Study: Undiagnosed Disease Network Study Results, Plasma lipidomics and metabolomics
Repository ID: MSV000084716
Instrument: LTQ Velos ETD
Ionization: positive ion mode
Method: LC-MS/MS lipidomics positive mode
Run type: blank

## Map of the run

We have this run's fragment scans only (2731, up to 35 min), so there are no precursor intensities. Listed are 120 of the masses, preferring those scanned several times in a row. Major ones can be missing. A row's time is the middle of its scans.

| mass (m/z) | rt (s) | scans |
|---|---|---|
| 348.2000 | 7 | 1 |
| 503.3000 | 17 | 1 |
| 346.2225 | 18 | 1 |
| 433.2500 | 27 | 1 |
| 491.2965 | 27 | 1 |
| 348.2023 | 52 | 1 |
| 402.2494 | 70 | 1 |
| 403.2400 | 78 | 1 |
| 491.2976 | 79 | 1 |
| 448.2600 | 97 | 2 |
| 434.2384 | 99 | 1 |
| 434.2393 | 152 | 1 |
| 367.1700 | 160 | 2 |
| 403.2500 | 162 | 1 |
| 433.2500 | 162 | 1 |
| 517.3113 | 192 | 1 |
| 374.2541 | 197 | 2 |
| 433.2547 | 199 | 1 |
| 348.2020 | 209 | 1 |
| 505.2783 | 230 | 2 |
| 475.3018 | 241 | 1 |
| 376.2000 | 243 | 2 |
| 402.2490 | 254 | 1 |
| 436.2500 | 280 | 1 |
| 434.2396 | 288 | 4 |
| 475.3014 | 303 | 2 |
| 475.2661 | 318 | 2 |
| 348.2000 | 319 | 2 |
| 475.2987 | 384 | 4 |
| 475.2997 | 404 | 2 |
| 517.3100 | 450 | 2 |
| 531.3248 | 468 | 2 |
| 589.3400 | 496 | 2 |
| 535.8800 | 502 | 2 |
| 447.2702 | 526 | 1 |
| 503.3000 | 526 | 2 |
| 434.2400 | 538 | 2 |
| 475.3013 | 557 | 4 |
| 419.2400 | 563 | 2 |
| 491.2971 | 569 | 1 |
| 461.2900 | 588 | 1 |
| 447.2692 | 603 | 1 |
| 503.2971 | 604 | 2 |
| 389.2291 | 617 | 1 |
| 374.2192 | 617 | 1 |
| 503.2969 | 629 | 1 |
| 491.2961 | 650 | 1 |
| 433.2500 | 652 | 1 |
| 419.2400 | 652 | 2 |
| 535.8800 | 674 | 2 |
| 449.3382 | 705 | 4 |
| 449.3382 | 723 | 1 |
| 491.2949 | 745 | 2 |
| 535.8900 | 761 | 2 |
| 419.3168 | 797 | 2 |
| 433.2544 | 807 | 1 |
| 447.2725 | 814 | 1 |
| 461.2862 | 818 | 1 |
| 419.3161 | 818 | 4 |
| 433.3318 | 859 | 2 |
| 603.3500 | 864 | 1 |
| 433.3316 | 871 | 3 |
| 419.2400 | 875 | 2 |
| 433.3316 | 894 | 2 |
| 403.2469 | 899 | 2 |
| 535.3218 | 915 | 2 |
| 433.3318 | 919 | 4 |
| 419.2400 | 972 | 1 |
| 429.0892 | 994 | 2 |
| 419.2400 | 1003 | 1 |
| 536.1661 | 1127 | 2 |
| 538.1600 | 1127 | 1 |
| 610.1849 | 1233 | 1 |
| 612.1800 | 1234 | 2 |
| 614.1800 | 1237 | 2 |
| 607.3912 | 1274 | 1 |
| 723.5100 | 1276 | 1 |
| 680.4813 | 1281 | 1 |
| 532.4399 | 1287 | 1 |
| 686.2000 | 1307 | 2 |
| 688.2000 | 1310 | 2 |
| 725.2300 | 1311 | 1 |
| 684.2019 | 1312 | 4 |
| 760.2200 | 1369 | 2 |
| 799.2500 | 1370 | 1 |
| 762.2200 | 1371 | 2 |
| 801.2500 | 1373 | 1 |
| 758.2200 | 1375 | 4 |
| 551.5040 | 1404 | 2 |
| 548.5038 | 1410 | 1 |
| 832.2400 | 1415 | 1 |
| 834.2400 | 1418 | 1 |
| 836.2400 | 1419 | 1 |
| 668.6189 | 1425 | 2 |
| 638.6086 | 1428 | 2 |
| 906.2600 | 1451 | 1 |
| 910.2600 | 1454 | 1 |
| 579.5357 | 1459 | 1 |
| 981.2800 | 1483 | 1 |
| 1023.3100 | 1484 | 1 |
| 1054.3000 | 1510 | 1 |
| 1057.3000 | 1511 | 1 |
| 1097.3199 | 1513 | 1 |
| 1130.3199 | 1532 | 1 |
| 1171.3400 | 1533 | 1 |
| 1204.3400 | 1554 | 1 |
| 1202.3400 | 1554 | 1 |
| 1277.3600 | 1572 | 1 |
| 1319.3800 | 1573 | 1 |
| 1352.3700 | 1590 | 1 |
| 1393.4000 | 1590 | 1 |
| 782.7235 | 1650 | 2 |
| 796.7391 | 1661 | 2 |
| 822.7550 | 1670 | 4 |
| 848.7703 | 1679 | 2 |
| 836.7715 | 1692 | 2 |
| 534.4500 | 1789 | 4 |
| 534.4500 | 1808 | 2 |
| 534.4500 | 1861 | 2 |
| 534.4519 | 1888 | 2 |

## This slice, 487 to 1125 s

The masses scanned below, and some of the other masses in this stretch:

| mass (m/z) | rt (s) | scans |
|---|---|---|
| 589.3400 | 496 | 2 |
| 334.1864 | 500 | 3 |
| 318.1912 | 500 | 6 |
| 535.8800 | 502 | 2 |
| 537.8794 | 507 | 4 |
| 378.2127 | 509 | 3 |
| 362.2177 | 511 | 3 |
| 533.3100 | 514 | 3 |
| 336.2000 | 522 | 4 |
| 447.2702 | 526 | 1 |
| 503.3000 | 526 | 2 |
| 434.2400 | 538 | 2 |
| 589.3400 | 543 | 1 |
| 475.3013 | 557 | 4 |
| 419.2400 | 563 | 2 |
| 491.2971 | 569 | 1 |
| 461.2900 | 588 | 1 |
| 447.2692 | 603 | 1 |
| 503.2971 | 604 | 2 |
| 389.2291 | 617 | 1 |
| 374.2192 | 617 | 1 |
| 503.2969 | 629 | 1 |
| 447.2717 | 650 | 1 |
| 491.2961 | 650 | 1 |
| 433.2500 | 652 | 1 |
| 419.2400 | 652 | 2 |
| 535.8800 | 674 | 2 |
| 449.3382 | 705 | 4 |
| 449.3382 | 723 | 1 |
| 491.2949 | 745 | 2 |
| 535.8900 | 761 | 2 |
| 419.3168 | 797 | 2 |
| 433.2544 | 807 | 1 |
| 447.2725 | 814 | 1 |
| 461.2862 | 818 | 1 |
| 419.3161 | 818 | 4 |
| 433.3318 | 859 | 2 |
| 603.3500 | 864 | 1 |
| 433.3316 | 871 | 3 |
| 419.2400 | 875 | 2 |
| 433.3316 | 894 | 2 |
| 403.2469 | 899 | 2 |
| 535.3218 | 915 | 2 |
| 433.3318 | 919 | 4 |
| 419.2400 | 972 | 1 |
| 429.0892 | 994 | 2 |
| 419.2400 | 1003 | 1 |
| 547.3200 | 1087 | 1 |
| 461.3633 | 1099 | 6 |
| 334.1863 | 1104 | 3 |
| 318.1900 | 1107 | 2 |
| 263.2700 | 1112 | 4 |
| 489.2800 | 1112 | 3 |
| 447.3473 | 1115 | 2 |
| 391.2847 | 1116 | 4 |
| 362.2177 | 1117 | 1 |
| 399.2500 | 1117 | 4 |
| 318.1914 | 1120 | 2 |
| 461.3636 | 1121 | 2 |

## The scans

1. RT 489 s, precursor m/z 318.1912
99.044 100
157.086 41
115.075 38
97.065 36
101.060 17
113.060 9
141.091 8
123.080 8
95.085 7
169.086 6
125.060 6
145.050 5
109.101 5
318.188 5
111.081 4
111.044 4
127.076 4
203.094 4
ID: Fragment formulas: 157.086 C8H13O3+, 115.075 C6H11O2+, 113.060 C6H9O2+, 101.060 C5H9O2+, 99.044 C5H7O2+, 97.065 C6H9O+. Ion C15H28NO6+, likely [M+NH4]+ of C15H24O6; structure open. Confidence 0.88.
Structure candidates for C15H24O6 [M+NH4]+, most likely first: CC=COC1C(C2COC(C)(C)O2)OC2OC(C)(C)OC21 11%; not listed 89%

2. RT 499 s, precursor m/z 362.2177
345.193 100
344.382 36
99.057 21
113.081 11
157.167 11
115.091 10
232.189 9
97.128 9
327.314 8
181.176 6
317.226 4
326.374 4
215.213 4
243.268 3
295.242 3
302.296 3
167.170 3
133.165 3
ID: Mass differences fit NH3 to 345.193. Tentative composition C17H32NO7+. This scan alone may not settle the call.

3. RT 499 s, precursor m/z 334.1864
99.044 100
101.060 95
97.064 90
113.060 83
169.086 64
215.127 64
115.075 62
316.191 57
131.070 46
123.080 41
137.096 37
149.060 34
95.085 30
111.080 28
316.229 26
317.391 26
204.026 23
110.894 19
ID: Small ions: 115.075 C6H11O2+, 113.060 C6H9O2+, 101.060 C5H9O2+, 99.044 C5H7O2+, 97.064 C6H9O+. Formula candidates: C15H28NO7+, score 0.27.

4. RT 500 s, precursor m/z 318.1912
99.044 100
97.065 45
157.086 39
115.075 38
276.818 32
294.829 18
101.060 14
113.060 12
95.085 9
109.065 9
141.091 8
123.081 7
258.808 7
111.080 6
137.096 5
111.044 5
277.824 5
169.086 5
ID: Fragment formulas: 99.044 C5H7O2+, 97.065 C6H9O+. Ion C15H28NO6+, likely [M+NH4]+ of C15H24O6; structure open. Confidence 0.86.
Structure candidates for C15H24O6 [M+NH4]+, most likely first: CC=COC1C(C2COC(C)(C)O2)OC2OC(C)(C)OC21 11%; not listed 89%

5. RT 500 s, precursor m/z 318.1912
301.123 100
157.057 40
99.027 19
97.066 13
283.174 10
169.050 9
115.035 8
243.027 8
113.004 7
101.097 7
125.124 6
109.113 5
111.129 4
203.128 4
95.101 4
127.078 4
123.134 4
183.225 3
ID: The ion is C15H28NO6+. This scan alone may not settle the call. Some main peaks are unassigned, so the spectrum may be mixed.

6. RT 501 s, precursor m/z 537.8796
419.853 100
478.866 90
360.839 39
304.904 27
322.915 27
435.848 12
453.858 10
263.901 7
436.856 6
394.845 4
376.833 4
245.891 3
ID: Reads as inorganic or metal-containing ion. Confidence 0.80.

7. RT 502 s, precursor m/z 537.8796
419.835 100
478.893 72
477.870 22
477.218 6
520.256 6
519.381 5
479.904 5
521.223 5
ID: Reads as inorganic or metal-containing ion. This scan alone may not settle the call. Confidence 0.78.

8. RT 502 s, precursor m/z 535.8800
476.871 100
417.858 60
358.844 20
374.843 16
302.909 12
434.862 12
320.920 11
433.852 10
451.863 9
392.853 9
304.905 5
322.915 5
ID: Reads as inorganic or metal-containing ion. Confidence 0.80.

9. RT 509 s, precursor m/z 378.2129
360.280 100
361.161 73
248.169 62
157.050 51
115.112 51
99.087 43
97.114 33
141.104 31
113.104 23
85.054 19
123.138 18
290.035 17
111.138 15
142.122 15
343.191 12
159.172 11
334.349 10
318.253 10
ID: Small ions: 157.050 C7H9O4+, 115.112 C7H15O+.

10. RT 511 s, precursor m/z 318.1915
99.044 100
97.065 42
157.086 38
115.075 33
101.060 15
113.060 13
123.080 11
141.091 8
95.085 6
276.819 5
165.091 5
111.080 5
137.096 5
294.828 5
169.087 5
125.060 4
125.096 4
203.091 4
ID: Peaks explained: 157.086 C8H13O3+, 115.075 C6H11O2+, 113.060 C6H9O2+, 101.060 C5H9O2+, 99.044 C5H7O2+, 97.065 C6H9O+. Ion C15H28NO6+, likely [M+NH4]+ of C15H24O6; structure open. Confidence 0.87.
Structure candidates for C15H24O6 [M+NH4]+, most likely first: CC=COC1C(C2COC(C)(C)O2)OC2OC(C)(C)OC21 11%; not listed 89%

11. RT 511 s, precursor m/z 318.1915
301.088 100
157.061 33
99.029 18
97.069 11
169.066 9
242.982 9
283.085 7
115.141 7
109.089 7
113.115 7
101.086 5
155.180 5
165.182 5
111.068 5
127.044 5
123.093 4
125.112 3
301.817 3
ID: The ion is C15H28NO6+. This scan alone may not settle the call. Some main peaks are unassigned, so the spectrum may be mixed.

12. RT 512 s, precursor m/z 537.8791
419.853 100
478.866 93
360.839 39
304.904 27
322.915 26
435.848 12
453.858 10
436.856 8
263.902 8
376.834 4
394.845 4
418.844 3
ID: Reads as inorganic or metal-containing ion. Confidence 0.80.

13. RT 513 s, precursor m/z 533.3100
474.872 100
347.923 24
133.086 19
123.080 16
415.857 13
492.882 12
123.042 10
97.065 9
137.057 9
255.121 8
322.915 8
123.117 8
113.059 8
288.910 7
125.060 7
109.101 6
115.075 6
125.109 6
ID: Small ions: 133.086 C6H13O3+, 123.117 C9H15+, 123.080 C8H11O+, 113.059 C6H9O2+, 97.065 C6H9O+. Commonly read as 133.086 (polyethylene glycol unit), though other structures fit.

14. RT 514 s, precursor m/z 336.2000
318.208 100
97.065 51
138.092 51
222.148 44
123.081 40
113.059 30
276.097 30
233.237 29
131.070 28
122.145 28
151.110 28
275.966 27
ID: Tentative composition C15H30NO7+. Another ion of the same compound would help confirm this. Confidence 0.51.

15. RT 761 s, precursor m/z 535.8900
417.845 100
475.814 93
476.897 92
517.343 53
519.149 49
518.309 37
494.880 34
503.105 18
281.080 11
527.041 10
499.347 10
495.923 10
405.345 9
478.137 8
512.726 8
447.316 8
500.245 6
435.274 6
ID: Reads as inorganic or metal-containing ion. This scan alone may not settle the call. Confidence 0.78.

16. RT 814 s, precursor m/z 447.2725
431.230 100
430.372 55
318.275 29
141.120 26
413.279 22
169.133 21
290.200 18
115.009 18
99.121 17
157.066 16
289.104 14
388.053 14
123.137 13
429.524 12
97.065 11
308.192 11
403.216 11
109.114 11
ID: Small ions: 169.133 C9H17N2O+, 97.065 C6H9O+.

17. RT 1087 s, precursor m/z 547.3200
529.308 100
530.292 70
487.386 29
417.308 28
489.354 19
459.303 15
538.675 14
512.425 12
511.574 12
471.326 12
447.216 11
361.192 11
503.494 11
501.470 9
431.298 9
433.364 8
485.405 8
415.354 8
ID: Formula candidates: C30H47N2O5S+, score 0.10.

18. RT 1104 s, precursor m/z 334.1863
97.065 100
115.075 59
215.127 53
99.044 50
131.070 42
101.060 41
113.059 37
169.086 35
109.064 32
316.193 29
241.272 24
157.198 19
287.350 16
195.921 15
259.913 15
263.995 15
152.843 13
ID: Tentative composition C15H28NO7+. The call may need more than this one scan. Confidence 0.52.

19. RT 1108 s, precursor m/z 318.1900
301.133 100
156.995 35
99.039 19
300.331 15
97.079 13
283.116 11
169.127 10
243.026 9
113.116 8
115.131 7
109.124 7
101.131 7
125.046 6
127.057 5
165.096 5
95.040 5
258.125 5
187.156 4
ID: The ion is C15H28NO6+. This scan alone may not settle the call. Some main peaks are unassigned, so the spectrum may be mixed.

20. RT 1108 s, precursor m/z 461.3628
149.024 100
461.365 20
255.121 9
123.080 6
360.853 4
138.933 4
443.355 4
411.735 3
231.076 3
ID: Ion C29H49O4+, likely [M+H]+ of C29H48O4; structure open. Confidence 0.90. Likely class: Benzene and substituted derivatives. This scan alone may not settle the call.
Structure candidates for C29H48O4 [M+H]+, most likely first: 1-O-decyl 2-O-undecyl benzene-1,2-dicarboxylate, CCCCCCCCCCCOC(=O)c1ccccc1C(=O)OCCCCCCCCCC 22%; CCCCCCCCCCCCCCOC(=O)c1ccccc1C(=O)OC(C(C)C)C(C)C 4%; 2-O-heptan-2-yl 1-O-tetradecyl benzene-1,2-dicarboxylate, CCCCCCCCCCCCCCOC(=O)c1ccccc1C(=O)OC(C)CCCCC 3%; 1-O-decyl 2-O-(9-methyldecyl) benzene-1,2-dicarboxylate, CCCCCCCCCCOC(=O)c1ccccc1C(=O)OCCCCCCCCC(C)C 3%; not listed 68%

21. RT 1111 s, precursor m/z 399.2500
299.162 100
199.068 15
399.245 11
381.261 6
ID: Tentatively Tri(butoxyethyl)phosphate, CCCCOCCOP(=O)(OCCOCCCC)OCCOCCCC (C18H39O7P, [M+H]+). Confidence 0.53. Likely class: Organic phosphoric acids and derivatives.
Structure candidates for C18H39O7P [M+H]+, most likely first: Tri(butoxyethyl)phosphate, CCCCOCCOP(=O)(OCCOCCCC)OCCOCCCC 63%; tris[1-(2-methylpropoxy)ethyl] phosphate, CC(C)COC(C)OP(=O)(OC(C)OCC(C)C)OC(C)OCC(C)C 6%; not listed 31%

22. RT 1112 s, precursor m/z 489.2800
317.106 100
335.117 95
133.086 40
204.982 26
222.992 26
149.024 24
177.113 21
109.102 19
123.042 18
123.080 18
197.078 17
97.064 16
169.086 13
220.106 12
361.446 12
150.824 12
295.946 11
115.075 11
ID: Small ions: 169.086 C9H13O3+, 133.086 C6H13O3+, 115.075 C6H11O2+, 109.102 C8H13+, 97.064 C6H9O+. Commonly read as 133.086 (polyethylene glycol unit), though other structures fit.

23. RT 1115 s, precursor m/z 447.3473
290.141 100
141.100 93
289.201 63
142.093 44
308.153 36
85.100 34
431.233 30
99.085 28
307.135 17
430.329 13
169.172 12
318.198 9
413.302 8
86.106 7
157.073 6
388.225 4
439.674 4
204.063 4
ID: Tentative composition C28H47O4+. This scan alone may not settle the call. Some main peaks are unassigned, so the spectrum may be mixed.

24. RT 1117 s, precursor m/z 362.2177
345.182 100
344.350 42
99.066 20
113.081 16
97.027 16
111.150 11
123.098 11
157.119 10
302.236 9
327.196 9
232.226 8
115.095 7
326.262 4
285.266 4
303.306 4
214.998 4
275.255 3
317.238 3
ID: Tentative composition C17H32NO7+. This scan alone may not settle the call.

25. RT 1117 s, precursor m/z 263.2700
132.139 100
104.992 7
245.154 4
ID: Tentative composition C14H35N2O2+. Confidence 0.74.

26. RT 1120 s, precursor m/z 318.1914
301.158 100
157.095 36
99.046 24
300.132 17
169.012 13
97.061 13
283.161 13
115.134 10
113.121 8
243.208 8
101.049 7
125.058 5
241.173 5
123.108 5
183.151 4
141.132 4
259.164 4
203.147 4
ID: The ion is C15H28NO6+. This scan alone may not settle the call. Some main peaks are unassigned, so the spectrum may be mixed.

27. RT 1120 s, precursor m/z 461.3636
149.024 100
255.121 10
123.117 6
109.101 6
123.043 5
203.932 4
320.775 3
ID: Small ions: 123.117 C9H15+, 109.101 C8H13+.

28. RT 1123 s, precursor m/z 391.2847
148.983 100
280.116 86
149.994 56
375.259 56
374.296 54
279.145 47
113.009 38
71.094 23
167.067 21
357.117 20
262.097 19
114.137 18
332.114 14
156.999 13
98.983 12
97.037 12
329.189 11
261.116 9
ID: Tentative composition C24H39O4+. This scan alone may not settle the call. Some main peaks are unassigned, so the spectrum may be mixed.

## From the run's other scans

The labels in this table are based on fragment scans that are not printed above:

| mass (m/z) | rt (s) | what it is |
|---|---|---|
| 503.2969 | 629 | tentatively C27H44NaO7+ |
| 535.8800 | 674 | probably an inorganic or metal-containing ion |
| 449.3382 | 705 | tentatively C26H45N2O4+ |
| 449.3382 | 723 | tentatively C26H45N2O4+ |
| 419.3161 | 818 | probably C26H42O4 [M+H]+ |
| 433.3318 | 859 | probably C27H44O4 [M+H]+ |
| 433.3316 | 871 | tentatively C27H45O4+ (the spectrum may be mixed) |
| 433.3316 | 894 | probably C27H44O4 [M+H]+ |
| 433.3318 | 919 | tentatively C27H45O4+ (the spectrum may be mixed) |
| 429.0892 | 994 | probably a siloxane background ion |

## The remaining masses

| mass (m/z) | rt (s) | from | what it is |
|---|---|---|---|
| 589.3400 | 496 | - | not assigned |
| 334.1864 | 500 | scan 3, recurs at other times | not assigned (perhaps background, or a peak's tail) |
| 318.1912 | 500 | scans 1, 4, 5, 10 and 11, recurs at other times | probably C15H24O6 [M+NH4]+ (perhaps background, or a peak's tail) |
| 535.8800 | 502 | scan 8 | probably an inorganic or metal-containing ion |
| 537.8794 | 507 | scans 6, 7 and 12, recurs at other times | probably an inorganic or metal-containing ion (perhaps background, or a peak's tail) |
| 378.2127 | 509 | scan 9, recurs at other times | not assigned (perhaps background, or a peak's tail) |
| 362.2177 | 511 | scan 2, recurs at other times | tentatively C17H32NO7+ (perhaps background, or a peak's tail) |
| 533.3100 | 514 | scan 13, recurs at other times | not assigned (perhaps background, or a peak's tail) |
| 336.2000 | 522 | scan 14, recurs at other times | tentatively C15H30NO7+ (perhaps background, or a peak's tail) |
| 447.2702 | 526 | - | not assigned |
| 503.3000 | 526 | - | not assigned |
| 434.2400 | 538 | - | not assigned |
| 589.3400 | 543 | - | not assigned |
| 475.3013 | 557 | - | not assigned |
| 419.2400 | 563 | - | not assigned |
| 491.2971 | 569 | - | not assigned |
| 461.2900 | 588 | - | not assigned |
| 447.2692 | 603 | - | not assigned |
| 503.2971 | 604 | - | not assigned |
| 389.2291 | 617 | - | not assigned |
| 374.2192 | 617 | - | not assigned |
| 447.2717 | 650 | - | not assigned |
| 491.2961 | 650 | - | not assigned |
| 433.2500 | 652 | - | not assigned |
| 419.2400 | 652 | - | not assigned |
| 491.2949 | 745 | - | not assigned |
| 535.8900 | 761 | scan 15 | probably an inorganic or metal-containing ion |
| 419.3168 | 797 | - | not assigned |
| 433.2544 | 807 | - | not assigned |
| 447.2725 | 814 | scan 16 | not assigned |
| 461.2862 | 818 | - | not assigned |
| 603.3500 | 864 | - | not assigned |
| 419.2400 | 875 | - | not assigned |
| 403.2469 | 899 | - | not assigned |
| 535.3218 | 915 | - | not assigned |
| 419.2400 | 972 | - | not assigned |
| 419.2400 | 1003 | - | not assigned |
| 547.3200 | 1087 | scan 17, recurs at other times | not assigned (perhaps background, or a peak's tail) |
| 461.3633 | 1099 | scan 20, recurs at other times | probably C29H48O4 [M+H]+ (perhaps background, or a peak's tail) |
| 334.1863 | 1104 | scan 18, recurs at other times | tentatively C15H28NO7+ (perhaps background, or a peak's tail) |
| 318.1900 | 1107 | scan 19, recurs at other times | probably C15H28NO6+ (the spectrum may be mixed) (perhaps background, or a peak's tail) |
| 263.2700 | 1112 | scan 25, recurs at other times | tentatively C14H35N2O2+ (perhaps background, or a peak's tail) |
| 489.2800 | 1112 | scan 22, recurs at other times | not assigned (perhaps background, or a peak's tail) |
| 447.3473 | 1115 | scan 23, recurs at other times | tentatively C28H47O4+ (the spectrum may be mixed) (perhaps background, or a peak's tail) |
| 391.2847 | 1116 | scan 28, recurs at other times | tentatively C24H39O4+ (the spectrum may be mixed) (perhaps background, or a peak's tail) |
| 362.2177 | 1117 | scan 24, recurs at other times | tentatively C17H32NO7+ (perhaps background, or a peak's tail) |
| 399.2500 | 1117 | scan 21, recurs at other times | tentatively Tri(butoxyethyl)phosphate, C18H39O7P [M+H]+, usually a lab contaminant (perhaps background, or a peak's tail) |
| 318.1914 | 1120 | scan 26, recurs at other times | probably C15H28NO6+ (the spectrum may be mixed) (perhaps background, or a peak's tail) |
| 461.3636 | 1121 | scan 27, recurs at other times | not assigned (perhaps background, or a peak's tail) |